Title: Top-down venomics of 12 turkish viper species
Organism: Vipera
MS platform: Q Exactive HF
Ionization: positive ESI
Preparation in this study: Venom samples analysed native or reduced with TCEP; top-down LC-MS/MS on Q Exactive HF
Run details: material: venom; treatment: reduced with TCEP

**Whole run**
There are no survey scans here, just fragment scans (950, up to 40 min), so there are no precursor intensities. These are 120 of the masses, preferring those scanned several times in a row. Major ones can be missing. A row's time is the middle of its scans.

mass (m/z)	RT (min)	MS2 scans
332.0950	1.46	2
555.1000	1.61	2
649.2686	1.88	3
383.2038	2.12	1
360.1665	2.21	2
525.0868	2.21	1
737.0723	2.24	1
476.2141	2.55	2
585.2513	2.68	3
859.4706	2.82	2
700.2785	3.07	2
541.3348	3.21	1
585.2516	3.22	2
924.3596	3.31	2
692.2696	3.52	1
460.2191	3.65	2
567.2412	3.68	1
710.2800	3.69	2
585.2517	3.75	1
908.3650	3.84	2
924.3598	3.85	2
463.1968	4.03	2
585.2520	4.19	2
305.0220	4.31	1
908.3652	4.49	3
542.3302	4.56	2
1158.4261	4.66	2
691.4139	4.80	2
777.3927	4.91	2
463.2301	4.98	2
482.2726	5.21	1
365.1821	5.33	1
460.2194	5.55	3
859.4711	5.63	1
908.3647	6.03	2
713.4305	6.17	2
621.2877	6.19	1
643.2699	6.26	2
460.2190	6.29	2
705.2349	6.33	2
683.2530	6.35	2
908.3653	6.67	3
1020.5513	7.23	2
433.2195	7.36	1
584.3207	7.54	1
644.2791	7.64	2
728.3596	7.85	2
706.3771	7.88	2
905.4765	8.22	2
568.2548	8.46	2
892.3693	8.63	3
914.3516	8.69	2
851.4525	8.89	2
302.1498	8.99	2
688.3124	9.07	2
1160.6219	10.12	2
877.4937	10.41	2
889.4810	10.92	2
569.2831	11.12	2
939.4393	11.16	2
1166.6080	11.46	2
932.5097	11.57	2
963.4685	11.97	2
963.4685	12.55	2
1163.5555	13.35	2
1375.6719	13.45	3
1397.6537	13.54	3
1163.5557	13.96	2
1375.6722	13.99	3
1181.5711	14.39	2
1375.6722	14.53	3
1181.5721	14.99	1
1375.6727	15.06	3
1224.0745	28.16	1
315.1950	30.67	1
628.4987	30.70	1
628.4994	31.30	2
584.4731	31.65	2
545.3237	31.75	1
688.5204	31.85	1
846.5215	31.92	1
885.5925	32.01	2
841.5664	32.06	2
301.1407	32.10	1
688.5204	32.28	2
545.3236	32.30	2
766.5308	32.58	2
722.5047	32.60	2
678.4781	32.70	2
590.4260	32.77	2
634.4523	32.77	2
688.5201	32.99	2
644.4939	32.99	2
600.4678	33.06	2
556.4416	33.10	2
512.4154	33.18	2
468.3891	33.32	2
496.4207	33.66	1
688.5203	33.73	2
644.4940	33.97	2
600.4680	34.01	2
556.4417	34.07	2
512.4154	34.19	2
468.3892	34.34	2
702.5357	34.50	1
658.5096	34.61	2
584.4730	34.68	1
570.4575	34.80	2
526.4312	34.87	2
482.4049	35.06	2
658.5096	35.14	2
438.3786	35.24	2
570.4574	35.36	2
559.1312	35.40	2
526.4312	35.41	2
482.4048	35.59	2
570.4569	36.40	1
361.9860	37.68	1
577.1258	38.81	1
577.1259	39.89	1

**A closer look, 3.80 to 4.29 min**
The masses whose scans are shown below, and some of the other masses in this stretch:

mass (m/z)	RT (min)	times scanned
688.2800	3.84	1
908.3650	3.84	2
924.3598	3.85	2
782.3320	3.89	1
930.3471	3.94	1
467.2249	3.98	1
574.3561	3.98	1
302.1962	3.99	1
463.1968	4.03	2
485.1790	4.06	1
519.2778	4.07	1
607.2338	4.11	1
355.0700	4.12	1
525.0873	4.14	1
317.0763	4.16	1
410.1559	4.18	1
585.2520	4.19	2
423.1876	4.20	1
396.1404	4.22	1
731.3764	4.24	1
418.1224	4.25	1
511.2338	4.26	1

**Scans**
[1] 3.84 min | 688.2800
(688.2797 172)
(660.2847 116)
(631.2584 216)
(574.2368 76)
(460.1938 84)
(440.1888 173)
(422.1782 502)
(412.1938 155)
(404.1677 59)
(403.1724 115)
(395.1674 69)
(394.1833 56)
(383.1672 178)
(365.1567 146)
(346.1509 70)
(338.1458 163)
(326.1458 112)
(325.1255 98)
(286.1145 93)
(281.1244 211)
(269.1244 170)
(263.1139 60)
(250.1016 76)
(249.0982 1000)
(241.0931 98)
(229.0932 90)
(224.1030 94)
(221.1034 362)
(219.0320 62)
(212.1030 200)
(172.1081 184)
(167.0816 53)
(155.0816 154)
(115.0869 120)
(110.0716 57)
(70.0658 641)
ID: Tentative composition C28H38N11O10+.
Annotated peaks: 70.0658 C4H8N+; 110.0716 C5H8N3+; 115.0869 C5H11N2O+; 155.0816 C7H11N2O2+; 167.0816 C8H11N2O2+; 172.1081 C7H14N3O2+; 212.1030 C9H14N3O3+; 224.1030 C10H14N3O3+; 631.2584 C26H35N10O9+; 660.2847 C27H38N11O9+; 688.2797 precursor

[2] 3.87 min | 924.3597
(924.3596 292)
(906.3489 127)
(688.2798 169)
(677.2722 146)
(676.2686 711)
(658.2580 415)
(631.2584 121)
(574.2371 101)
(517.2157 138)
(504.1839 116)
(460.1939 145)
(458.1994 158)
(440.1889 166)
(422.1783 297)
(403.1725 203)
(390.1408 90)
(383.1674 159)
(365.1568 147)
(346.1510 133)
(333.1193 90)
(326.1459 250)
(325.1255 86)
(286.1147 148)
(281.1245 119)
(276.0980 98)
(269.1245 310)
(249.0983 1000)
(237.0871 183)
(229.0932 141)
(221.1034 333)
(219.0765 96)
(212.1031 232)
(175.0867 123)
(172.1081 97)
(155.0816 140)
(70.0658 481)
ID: Fragments with one fitting formula: 172.1081 C7H14N3O2+, 70.0658 C4H8N+. Often a marker: 70.0658 (proline immonium); isomers are possible.

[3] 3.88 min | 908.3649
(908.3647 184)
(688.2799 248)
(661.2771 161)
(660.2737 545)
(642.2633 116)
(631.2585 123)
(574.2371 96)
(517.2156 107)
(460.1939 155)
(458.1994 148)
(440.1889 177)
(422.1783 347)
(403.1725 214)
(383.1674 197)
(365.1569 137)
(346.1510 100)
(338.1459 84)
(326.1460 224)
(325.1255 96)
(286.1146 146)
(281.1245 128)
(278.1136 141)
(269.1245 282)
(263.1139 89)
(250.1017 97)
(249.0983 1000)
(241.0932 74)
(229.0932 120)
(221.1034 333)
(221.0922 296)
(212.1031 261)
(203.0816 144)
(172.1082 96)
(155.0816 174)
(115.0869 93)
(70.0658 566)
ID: Fragments with one fitting formula: 172.1082 C7H14N3O2+, 115.0869 C5H11N2O+, 70.0658 C4H8N+. Often a marker: 70.0658 (proline immonium); isomers are possible.

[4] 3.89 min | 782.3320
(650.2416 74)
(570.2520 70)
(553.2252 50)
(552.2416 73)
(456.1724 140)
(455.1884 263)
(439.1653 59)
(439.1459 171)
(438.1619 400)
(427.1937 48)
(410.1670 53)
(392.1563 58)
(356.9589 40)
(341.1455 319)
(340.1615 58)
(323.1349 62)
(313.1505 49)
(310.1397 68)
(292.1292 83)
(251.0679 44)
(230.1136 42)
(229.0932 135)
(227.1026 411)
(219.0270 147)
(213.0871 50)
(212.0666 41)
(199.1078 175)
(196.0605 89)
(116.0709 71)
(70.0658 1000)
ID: Fragments with one fitting formula: 116.0709 C5H10NO2+, 70.0658 C4H8N+. Often a marker: 70.0658 (proline immonium); isomers are possible.

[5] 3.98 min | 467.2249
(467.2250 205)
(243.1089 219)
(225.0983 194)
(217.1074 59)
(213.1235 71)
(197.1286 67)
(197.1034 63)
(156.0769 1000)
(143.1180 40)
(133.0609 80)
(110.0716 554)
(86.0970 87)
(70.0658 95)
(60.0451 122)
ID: Tentative composition C20H31N6O7+. This scan alone may not settle the call.
Annotated peaks: 60.0451 C2H6NO+; 70.0658 C4H8N+; 86.0970 C5H12N+; 110.0716 C5H8N3+; 133.0609 C4H9N2O3+; 143.1180 C7H15N2O+; 156.0769 C6H10N3O2+; 197.1286 C10H17N2O2+; 213.1235 C10H17N2O3+; 217.1074 C10H17O5+; 243.1089 C9H15N4O4+; 467.2250 precursor

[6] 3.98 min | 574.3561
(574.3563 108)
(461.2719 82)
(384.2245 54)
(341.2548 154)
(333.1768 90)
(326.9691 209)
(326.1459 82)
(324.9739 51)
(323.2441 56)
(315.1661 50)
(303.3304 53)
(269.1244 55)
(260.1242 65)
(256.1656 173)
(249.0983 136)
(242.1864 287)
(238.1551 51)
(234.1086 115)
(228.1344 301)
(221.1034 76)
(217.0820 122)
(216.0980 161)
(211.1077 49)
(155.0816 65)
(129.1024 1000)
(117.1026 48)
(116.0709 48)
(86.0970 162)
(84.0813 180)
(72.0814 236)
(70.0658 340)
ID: Tentative composition C25H48N7O8+.
Annotated peaks: 70.0658 C4H8N+; 72.0814 C4H10N+; 84.0813 C5H10N+; 86.0970 C5H12N+; 116.0709 C5H10NO2+; 117.1026 C5H13N2O+; 129.1024 C6H13N2O+; 155.0816 C7H11N2O2+; 211.1077 C10H15N2O3+; 216.0980 C8H14N3O4+; 217.0820 C8H13N2O5+; 228.1344 C10H18N3O3+; 234.1086 C8H16N3O5+; 238.1551 C12H20N3O2+; 242.1864 C12H24N3O2+; 256.1656 C12H22N3O3+; 260.1242 C10H18N3O5+; 326.1459 C13H20N5O5+; 341.2548 C17H33N4O3+; 384.2245 C17H30N5O5+; 461.2719 C19H37N6O7+; 574.3563 precursor

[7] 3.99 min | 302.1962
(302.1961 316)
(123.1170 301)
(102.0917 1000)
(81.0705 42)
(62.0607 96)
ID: Tentatively CC1(C)CC(OC(=O)CCC(=O)O)CC(C)(C)N1CCO (C15H27NO5, [M+H]+).
Annotated peaks: 62.0607 C2H8NO+; 81.0705 C6H9+; 102.0917 C5H12NO+; 123.1170 C9H15+; 302.1961 precursor
Structure candidates for C15H27NO5 [M+H]+, most likely first: CC1(C)CC(OC(=O)CCC(=O)O)CC(C)(C)N1CCO: 0.66; CC1(C)CC(O)CC(C)(C)N1CCOC(=O)CCC(=O)O: 0.05; CCON1C(C)(C)CC(OC(=O)CCC(=O)O)CC1(C)C: 0.04; CC(O)N1C(C)(C)CC(OC(=O)CCC(=O)O)CC1(C)C: 0.03; not listed: 0.22

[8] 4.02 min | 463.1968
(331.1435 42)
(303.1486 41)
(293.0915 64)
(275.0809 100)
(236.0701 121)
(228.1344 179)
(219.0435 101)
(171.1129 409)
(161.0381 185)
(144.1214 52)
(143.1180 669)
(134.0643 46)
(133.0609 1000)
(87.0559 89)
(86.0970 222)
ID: C17H31N6O7S+; most likely C17H30N6O7S as [M+H]+. No structure assigned. Class: Polypeptides.
Annotated peaks: 86.0970 C5H12N+; 87.0559 C3H7N2O+; 133.0609 C4H9N2O3+; 143.1180 C7H15N2O+; 161.0381 C5H9N2O2S+; 171.1129 C8H15N2O2+; 219.0435 C7H11N2O4S+; 228.1344 C10H18N3O3+; 275.0809 C9H15N4O4S+; 293.0915 C9H17N4O5S+; 303.1486 C12H23N4O3S+; 331.1435 C13H23N4O4S+

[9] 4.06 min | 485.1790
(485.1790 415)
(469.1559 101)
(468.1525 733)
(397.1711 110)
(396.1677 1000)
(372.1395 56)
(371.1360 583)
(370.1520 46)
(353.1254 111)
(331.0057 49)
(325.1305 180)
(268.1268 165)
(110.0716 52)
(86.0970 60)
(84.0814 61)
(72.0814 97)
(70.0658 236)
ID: Appears at about the same time as scan 8, and the two masses fit one molecule, C17H30N6O7S, as [M+H]+ there and [M+Na]+ here. The ion is then C17H30N6NaO7S+.
Annotated peaks: 70.0658 C4H8N+; 72.0814 C4H10N+; 84.0814 C5H10N+; 86.0970 C5H12N+; 110.0716 C5H8N3+; 370.1520 C13H25N5NaO4S+; 396.1677 C15H27N5NaO4S+; 468.1525 C17H27N5NaO7S+; 485.1790 precursor

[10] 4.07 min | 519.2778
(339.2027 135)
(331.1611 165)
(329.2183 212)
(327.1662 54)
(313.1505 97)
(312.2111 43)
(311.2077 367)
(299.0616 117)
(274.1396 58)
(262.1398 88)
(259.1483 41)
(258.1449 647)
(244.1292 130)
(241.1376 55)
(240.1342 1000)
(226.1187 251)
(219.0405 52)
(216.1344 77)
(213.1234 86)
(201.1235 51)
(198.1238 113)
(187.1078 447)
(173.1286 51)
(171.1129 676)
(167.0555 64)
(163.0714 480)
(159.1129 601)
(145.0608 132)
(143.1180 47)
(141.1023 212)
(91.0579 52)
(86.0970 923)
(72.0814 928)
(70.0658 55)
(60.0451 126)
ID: C21H39N6O9+; most likely C21H38N6O9 as [M+H]+. No structure assigned. Class: Polypeptides.
Annotated peaks: 60.0451 C2H6NO+; 70.0658 C4H8N+; 72.0814 C4H10N+; 86.0970 C5H12N+; 141.1023 C7H13N2O+; 143.1180 C7H15N2O+; 145.0608 C5H9N2O3+; 159.1129 C7H15N2O2+; 163.0714 C5H11N2O4+; 167.0555 C5H11O6+; 171.1129 C8H15N2O2+; 173.1286 C8H17N2O2+; 187.1078 C8H15N2O3+; 198.1238 C9H16N3O2+; 201.1235 C9H17N2O3+; 213.1234 C10H17N2O3+; 216.1344 C9H18N3O3+; 219.0405 C10H7N2O4+; 226.1187 C10H16N3O3+; 240.1342 C11H18N3O3+; 244.1292 C10H18N3O4+; 258.1449 C11H20N3O4+; 262.1398 C10H20N3O5+; 274.1396 C11H20N3O5+; 329.2183 C15H29N4O4+; 331.1611 C13H23N4O6+

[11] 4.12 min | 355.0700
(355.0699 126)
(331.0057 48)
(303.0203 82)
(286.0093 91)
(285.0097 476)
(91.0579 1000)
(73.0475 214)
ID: Reads as siloxane background ion.

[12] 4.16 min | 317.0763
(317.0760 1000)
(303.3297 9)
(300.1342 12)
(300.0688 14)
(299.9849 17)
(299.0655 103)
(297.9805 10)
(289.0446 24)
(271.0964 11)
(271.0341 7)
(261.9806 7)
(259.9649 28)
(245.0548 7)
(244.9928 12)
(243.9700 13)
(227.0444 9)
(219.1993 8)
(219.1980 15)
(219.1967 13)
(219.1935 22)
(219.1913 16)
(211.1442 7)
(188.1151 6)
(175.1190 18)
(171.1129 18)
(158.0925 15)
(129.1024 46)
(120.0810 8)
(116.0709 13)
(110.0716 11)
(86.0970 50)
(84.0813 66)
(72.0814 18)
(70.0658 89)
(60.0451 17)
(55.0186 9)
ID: Fragments with one fitting formula: 158.0925 C6H12N3O2+, 129.1024 C6H13N2O+, 120.0810 C8H10N+, 116.0709 C5H10NO2+, 110.0716 C5H8N3+, 86.0970 C5H12N+, 84.0813 C5H10N+, 72.0814 C4H10N+, 70.0658 C4H8N+, 60.0451 C2H6NO+, 55.0186 C3H3O+. Often a marker: 86.0970 (leucine or isoleucine immonium), 84.0813 (lysine or pipecolate immonium), 70.0658 (proline immonium); isomers are possible.

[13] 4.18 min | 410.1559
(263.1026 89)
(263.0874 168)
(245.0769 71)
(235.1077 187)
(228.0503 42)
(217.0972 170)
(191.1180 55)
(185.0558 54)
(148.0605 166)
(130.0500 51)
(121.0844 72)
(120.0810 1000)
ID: Likely Phe-Asp-Glu, NC(Cc1ccccc1)C(=O)NC(CC(=O)O)C(=O)NC(CCC(=O)O)C(=O)O or a close isomer (C18H23N3O8, [M+H]+). Class: Polypeptides.
Annotated peaks: 120.0810 C8H10N+; 130.0500 C5H8NO3+; 148.0605 C5H10NO4+; 185.0558 C7H9N2O4+; 191.1180 C11H15N2O+; 217.0972 C12H13N2O2+; 228.0503 C9H10NO6+; 235.1077 C12H15N2O3+; 245.0769 C9H13N2O6+; 263.0874 C9H15N2O7+; 263.1026 C13H15N2O4+

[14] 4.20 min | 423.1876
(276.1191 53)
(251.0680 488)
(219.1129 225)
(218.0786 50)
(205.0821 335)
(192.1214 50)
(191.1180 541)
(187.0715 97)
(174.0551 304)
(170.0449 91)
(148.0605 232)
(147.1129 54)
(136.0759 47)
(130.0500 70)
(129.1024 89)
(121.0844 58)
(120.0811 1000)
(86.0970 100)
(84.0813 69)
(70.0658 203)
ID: C19H27N4O7+; most likely C19H26N4O7 as [M+H]+. No structure assigned.
Annotated peaks: 70.0658 C4H8N+; 84.0813 C5H10N+; 86.0970 C5H12N+; 120.0811 C8H10N+; 129.1024 C6H13N2O+; 130.0500 C5H8NO3+; 136.0759 C8H10NO+; 147.1129 C6H15N2O2+; 148.0605 C5H10NO4+; 170.0449 C7H8NO4+; 174.0551 C10H8NO2+; 187.0715 C7H11N2O4+; 191.1180 C11H15N2O+; 205.0821 C7H13N2O5+; 218.0786 C7H12N3O5+; 219.1129 C12H15N2O2+; 251.0680 C11H11N2O5+; 276.1191 C10H18N3O6+

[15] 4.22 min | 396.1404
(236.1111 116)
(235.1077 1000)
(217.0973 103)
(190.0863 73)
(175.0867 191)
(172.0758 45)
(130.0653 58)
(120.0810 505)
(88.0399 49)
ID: [M+H]+ of C17H21N3O8; a weak lead is Asp-Phe-Asp, NC(CC(=O)O)C(=O)NC(Cc1ccccc1)C(=O)NC(CC(=O)O)C(=O)O or something close to it. Class: Polypeptides.
Annotated peaks: 88.0399 C3H6NO2+; 120.0810 C8H10N+; 130.0653 C9H8N+; 172.0758 C11H10NO+; 175.0867 C10H11N2O+; 190.0863 C11H12NO2+; 217.0973 C12H13N2O2+; 235.1077 C12H15N2O3+

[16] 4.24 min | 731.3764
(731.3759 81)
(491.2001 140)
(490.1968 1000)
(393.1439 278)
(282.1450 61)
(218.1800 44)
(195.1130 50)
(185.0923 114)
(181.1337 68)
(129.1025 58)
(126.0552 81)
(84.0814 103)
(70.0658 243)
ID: Fragments with one fitting formula: 129.1025 C6H13N2O+, 126.0552 C6H8NO2+, 84.0814 C5H10N+, 70.0658 C4H8N+. Often a marker: 70.0658 (proline immonium); isomers are possible.

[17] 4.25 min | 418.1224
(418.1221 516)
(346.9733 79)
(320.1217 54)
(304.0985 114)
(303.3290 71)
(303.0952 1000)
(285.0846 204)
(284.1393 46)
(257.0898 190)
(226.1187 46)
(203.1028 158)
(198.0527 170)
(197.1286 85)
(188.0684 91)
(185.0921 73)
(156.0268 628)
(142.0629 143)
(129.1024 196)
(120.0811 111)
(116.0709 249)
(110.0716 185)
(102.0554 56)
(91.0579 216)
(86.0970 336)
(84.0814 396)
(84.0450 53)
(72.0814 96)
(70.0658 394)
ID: Appears at about the same time as scan 15, and together they fit one molecule, C17H21N3O8, as [M+H]+ there and [M+Na]+ here. So this ion is probably C17H21N3NaO8+.
Annotated peaks: 70.0658 C4H8N+; 72.0814 C4H10N+; 84.0450 C4H6NO+; 84.0814 C5H10N+; 86.0970 C5H12N+; 102.0554 C4H8NO2+; 110.0716 C5H8N3+; 116.0709 C5H10NO2+; 120.0811 C8H10N+; 129.1024 C6H13N2O+; 142.0629 C8H9NNa+; 156.0268 C4H7NNaO4+; 185.0921 C8H13N2O3+; 188.0684 C9H11NNaO2+; 197.1286 C10H17N2O2+; 198.0527 C10H9NNaO2+; 203.1028 C8H15N2O4+; 226.1187 C10H16N3O3+; 257.0898 C12H14N2NaO3+; 285.0846 C13H14N2NaO4+; 303.0952 C13H16N2NaO5+; 320.1217 C13H19N3NaO5+; 418.1221 precursor
Structure candidates for C17H21N3O8 [M+Na]+, most likely first: Phe-Asp-Asp, NC(Cc1ccccc1)C(=O)NC(CC(=O)O)C(=O)NC(CC(=O)O)C(=O)O: 0.07; Asp-Phe-Asp, NC(CC(=O)O)C(=O)NC(Cc1ccccc1)C(=O)NC(CC(=O)O)C(=O)O: 0.04; not listed: 0.89

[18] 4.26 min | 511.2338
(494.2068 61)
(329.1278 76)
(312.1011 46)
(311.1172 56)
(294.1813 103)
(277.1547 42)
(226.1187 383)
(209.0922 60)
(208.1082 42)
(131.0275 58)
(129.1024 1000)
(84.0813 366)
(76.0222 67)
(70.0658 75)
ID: Tentative composition C22H35N6O6S+. Class: Polypeptides.
Annotated peaks: 70.0658 C4H8N+; 76.0222 C2H6NS+; 84.0813 C5H10N+; 129.1024 C6H13N2O+; 131.0275 C4H7N2OS+; 208.1082 C10H14N3O2+; 209.0922 C10H13N2O3+; 226.1187 C10H16N3O3+; 277.1547 C15H21N2O3+; 294.1813 C15H24N3O3+; 311.1172 C13H19N4O3S+; 329.1278 C13H21N4O4S+; 494.2068 C22H32N5O6S+
Structure candidates for C22H34N6O6S [M+H]+, most likely first: NCCCCC(NC(=O)C(N)CS)C(=O)NC(CC(N)=O)C(=O)NC(Cc1ccccc1)C(=O)O: 0.07; NCCCCC(NC(=O)C(N)Cc1ccccc1)C(=O)NC(CC(N)=O)C(=O)NC(CS)C(=O)O: 0.06; NCCCCC(NC(=O)C(CC(N)=O)NC(=O)C(N)CS)C(=O)NC(Cc1ccccc1)C(=O)O (in silico): 0.04; not listed: 0.83

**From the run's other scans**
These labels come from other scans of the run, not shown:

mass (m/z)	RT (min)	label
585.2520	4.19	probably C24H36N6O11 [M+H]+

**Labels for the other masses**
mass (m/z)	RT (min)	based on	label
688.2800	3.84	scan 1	tentatively C28H38N11O10+
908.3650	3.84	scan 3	not assigned
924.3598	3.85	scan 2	not assigned
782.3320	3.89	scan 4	not assigned
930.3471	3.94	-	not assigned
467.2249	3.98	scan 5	tentatively C20H31N6O7+
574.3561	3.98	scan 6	tentatively C25H48N7O8+
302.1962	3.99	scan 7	tentatively CC1(C)CC(OC(=O)CCC(=O)O)CC(C)(C)N1CCO, C15H27NO5 [M+H]+, usually a lab contaminant
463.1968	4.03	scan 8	probably C17H30N6O7S [M+H]+
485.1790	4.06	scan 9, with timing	probably [M+Na]+ of the molecule that gives 463.1968 (C17H30N6O7S)
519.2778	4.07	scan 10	probably C21H38N6O9 [M+H]+
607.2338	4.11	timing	probably [M+Na]+ of the molecule that gives 585.2520 (C24H36N6O11)
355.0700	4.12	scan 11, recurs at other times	probably a siloxane background ion (perhaps background, or a peak's tail)
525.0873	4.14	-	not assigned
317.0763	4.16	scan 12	not assigned
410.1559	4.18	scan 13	likely Phe-Asp-Glu or an isomer, C18H23N3O8 [M+H]+
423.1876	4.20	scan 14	probably C19H26N4O7 [M+H]+
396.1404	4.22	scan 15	tentatively Asp-Phe-Asp or an isomer, C17H21N3O8 [M+H]+
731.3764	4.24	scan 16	not assigned
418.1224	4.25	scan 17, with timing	probably [M+Na]+ of the molecule that gives 396.1404 (tentatively Asp-Phe-Asp or an isomer)
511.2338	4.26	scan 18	tentatively C22H35N6O6S+

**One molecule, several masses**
- At 4.03 min, 2 masses probably come from one molecule, C17H30N6O7S: 463.1968 [M+H]+ and 485.1790 [M+Na]+.
- At 4.19 min, 2 masses probably come from one molecule, C24H36N6O11: 585.2520 [M+H]+ and 607.2338 [M+Na]+.
- At 4.22 min, 2 masses probably come from one molecule, tentatively Asp-Phe-Asp or an isomer (C17H21N3O8): 396.1404 [M+H]+ and 418.1224 [M+Na]+.